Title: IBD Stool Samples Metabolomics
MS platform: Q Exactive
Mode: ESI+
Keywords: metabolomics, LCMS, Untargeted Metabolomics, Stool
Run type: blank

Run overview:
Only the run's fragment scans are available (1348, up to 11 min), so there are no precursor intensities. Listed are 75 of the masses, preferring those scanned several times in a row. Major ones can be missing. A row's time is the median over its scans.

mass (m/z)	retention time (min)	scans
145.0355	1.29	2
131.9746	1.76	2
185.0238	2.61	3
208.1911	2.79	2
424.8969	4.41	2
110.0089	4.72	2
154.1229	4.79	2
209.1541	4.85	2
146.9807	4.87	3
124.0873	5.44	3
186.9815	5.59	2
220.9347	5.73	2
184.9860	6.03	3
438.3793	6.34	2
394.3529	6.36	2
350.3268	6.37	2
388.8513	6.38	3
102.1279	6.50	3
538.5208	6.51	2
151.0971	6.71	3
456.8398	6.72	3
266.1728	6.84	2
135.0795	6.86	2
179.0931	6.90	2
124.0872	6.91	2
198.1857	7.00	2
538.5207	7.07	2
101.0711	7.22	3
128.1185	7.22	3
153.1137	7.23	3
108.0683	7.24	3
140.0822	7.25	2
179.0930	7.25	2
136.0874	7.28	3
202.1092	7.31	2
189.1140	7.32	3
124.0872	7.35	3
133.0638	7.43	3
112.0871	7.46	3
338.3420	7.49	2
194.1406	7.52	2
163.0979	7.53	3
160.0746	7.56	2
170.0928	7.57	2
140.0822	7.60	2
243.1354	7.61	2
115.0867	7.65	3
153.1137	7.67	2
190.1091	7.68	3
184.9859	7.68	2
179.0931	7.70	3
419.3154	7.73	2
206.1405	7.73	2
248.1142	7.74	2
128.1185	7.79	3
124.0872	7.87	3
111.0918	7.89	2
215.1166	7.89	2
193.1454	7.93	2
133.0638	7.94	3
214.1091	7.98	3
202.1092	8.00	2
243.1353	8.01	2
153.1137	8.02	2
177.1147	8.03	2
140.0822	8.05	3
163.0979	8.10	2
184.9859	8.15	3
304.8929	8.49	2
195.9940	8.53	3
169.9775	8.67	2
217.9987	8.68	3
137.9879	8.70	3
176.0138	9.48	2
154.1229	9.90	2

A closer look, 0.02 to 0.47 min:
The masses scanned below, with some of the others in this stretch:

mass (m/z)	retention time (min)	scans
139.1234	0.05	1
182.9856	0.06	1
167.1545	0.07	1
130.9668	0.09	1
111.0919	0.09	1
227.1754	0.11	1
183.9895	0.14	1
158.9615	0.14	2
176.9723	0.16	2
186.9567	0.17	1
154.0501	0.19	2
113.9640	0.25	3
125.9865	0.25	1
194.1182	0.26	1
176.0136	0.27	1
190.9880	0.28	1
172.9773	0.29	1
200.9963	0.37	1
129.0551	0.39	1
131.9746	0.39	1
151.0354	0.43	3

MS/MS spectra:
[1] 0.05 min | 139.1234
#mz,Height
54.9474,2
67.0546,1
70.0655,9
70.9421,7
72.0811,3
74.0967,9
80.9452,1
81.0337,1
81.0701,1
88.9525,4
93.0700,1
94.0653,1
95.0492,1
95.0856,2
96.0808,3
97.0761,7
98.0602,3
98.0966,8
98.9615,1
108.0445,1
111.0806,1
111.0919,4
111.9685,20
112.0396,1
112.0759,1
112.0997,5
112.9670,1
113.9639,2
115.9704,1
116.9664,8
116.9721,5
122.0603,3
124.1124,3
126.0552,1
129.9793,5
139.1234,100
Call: Tentative composition C8H15N2+. The call may need more than this one scan.

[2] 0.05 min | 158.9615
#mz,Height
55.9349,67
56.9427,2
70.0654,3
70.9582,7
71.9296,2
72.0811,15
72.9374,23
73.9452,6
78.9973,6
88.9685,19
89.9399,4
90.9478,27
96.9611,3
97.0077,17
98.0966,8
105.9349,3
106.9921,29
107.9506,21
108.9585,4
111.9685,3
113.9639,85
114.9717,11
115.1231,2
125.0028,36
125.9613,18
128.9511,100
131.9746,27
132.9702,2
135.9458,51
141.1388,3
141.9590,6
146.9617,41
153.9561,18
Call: Reads as salt cluster ion.

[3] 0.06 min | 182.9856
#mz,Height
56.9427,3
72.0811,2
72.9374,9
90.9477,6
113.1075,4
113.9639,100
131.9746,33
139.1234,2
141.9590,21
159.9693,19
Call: Reads as inorganic or metal-containing ion.

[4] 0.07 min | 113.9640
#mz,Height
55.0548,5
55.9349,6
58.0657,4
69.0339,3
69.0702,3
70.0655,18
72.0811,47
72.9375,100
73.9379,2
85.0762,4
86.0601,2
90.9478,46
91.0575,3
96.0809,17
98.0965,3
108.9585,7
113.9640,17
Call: Probably not a sample metabolite as such: iron adduct ion, FeC2H4NO+. A better scan would help confirm this.

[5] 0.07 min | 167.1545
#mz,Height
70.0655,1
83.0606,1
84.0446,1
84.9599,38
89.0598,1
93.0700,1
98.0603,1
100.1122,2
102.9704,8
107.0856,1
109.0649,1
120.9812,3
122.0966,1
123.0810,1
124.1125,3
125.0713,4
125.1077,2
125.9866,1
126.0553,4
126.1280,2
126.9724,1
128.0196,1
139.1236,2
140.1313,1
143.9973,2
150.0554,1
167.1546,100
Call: Tentative composition C10H19N2+. The call may need more than this one scan.

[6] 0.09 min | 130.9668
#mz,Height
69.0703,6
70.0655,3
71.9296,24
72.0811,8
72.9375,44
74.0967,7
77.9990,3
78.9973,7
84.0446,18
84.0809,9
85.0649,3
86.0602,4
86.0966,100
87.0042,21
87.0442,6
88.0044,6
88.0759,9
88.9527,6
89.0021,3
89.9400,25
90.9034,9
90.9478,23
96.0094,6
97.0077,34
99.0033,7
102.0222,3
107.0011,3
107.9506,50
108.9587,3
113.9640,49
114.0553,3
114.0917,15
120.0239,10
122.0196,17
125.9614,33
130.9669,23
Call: Probably not a sample metabolite as such: iron adduct ion, FeC2H5NO2+.

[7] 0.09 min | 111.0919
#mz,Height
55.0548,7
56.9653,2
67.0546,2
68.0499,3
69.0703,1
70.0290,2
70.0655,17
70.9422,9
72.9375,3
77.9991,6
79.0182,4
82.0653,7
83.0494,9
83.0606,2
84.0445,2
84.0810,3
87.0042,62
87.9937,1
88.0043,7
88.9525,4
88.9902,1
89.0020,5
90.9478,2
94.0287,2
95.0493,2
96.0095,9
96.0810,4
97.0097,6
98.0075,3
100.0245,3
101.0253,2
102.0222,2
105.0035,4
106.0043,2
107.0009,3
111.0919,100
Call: Tentative composition C6H11N2+. The call may need more than this one scan.

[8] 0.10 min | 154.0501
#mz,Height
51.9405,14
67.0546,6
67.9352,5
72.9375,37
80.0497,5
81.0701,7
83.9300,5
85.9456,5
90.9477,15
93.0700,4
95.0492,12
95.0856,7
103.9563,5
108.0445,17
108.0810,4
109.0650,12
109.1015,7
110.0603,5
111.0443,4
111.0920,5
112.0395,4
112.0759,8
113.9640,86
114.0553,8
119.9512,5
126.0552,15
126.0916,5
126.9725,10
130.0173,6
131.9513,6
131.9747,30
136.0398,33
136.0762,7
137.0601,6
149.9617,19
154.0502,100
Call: Likely formula C7H7NO3 ([M+H]+, ion C7H8NO3+).

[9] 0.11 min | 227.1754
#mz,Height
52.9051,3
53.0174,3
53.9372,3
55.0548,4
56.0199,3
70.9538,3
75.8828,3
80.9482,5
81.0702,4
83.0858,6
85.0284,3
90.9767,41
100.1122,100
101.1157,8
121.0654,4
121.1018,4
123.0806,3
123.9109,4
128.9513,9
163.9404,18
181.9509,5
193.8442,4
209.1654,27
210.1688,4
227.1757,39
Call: Tentative composition C12H23N2O2+.
Fragment ions:
- 83.0858 = C6H11+ (C6H12N2O2 lost)
- 100.1122 = C6H14N+ (C6H9NO2 lost)
- 209.1654 = C12H21N2O+ (H2O lost)
- 227.1757 = C12H23N2O2+ precursor
Ranked candidates for C12H22N2O2 [M+H]+:
- 0.24 1,8-diazacyclotetradecane-2,7-dione, O=C1CCCCC(=O)NCCCCCCN1
- 0.76 something else

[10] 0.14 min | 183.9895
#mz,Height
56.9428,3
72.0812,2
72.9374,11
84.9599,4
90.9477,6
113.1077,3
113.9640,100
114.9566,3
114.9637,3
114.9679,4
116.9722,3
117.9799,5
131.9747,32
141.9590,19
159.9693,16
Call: Reads as inorganic or metal-containing ion.

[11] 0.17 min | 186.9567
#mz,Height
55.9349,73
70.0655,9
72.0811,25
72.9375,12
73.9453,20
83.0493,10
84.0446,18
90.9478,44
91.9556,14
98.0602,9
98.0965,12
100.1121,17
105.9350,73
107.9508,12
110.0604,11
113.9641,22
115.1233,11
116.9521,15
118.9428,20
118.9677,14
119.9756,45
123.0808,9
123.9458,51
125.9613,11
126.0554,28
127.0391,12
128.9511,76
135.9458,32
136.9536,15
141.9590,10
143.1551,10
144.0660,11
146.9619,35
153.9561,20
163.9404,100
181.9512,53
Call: Reads as inorganic or metal-containing ion.

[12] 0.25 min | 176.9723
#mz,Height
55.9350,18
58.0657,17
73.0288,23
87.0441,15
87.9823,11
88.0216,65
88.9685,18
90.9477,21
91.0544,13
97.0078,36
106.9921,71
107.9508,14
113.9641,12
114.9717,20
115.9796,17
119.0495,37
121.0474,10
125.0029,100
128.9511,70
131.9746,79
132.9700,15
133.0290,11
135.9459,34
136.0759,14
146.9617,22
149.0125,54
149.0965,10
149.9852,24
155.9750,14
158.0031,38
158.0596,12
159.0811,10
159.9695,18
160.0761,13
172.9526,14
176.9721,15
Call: Reads as inorganic or metal-containing ion. A better scan would help confirm this.

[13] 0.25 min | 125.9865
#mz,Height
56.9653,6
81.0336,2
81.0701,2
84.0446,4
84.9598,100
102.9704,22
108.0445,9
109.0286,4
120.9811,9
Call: Probably not a sample metabolite as such: calcium adduct ion, CaC3H4NO2+.

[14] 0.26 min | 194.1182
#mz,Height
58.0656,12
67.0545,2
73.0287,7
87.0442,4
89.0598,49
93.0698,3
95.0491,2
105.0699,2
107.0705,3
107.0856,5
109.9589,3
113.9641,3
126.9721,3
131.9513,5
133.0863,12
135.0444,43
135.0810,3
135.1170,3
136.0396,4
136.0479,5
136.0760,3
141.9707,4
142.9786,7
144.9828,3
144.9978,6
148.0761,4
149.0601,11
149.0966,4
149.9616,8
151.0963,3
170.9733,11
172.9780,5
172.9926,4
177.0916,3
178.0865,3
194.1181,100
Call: Tentative composition C11H16NO2+.
Fragment ions:
- 58.0656 = C3H8N+ (C8H8O2 lost)
- 67.0545 = C5H7+ (C6H9NO2 lost)
- 73.0287 = C3H5O2+ (C8H11N lost)
- 87.0442 = C4H7O2+ (C7H9N lost)
- 93.0698 = C7H9+ (C4H7NO2 lost)
- 95.0491 = C6H7O+ (C5H9NO lost)
- 105.0699 = C8H9+ (C3H7NO2 lost)
- 107.0856 = C8H11+ (C3H5NO2 lost)
- 135.0444 = C8H7O2+ (C3H9N lost)
- 135.0810 = C9H11O+ (C2H5NO lost)
- 135.1170 = C10H15+ (CHNO2 lost)
- 136.0396 = C7H6NO2+ (C4H10 lost)
- 136.0760 = C8H10NO+ (C3H6O lost)
- 148.0761 = C9H10NO+ (C2H6O lost)
- 149.0601 = C9H9O2+ (C2H7N lost)
- 149.0966 = C10H13O+ (CH3NO lost)
- 177.0916 = C11H13O2+ (NH3 lost)
- 178.0865 = C10H12NO2+ (CH4 lost)
- 194.1181 = C11H16NO2+ precursor
Ranked candidates for C11H16NO2 [M]+:
- 0.32 (3-carboxyphenyl)methyl-trimethylazanium, C[N+](C)(C)Cc1cccc(C(=O)O)c1
- 0.05 (4-carboxyphenyl)methyl-trimethylazanium, C[N+](C)(C)Cc1ccc(C(=O)O)cc1
- 0.63 something else

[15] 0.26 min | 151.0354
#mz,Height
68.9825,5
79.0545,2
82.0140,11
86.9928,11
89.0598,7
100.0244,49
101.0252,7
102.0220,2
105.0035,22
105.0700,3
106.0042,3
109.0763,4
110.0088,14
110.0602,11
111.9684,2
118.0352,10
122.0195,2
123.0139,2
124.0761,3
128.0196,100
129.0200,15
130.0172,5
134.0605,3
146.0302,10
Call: Probably not a sample metabolite as such: magnesium adduct ion, MgC5H7N2O2+.

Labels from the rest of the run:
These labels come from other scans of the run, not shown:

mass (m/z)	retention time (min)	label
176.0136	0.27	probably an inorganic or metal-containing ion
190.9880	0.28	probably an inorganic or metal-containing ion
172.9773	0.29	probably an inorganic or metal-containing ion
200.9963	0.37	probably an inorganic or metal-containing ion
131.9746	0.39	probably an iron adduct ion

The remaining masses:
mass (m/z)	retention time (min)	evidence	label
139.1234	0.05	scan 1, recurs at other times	tentatively C8H15N2+ (perhaps background, or a peak's tail)
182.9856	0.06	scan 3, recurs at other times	probably an inorganic or metal-containing ion (perhaps background, or a peak's tail)
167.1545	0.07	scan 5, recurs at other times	tentatively C10H19N2+ (perhaps background, or a peak's tail)
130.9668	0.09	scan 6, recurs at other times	probably an iron adduct ion (perhaps background, or a peak's tail)
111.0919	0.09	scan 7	tentatively C6H11N2+
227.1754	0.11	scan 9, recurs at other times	tentatively C12H23N2O2+ (perhaps background, or a peak's tail)
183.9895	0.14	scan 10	probably an inorganic or metal-containing ion
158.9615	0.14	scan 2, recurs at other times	probably a salt cluster ion (perhaps background, or a peak's tail)
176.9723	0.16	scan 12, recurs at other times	probably an inorganic or metal-containing ion (perhaps background, or a peak's tail)
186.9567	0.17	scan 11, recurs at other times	probably an inorganic or metal-containing ion (perhaps background, or a peak's tail)
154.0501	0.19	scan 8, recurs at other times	probably C7H7NO3 [M+H]+ (perhaps background, or a peak's tail)
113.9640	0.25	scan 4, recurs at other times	probably an iron adduct ion (perhaps background, or a peak's tail)
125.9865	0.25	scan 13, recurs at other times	probably a calcium adduct ion (perhaps background, or a peak's tail)
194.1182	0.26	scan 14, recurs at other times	tentatively C11H16NO2+ (perhaps background, or a peak's tail)
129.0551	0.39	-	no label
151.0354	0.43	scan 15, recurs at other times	probably a magnesium adduct ion (perhaps background, or a peak's tail)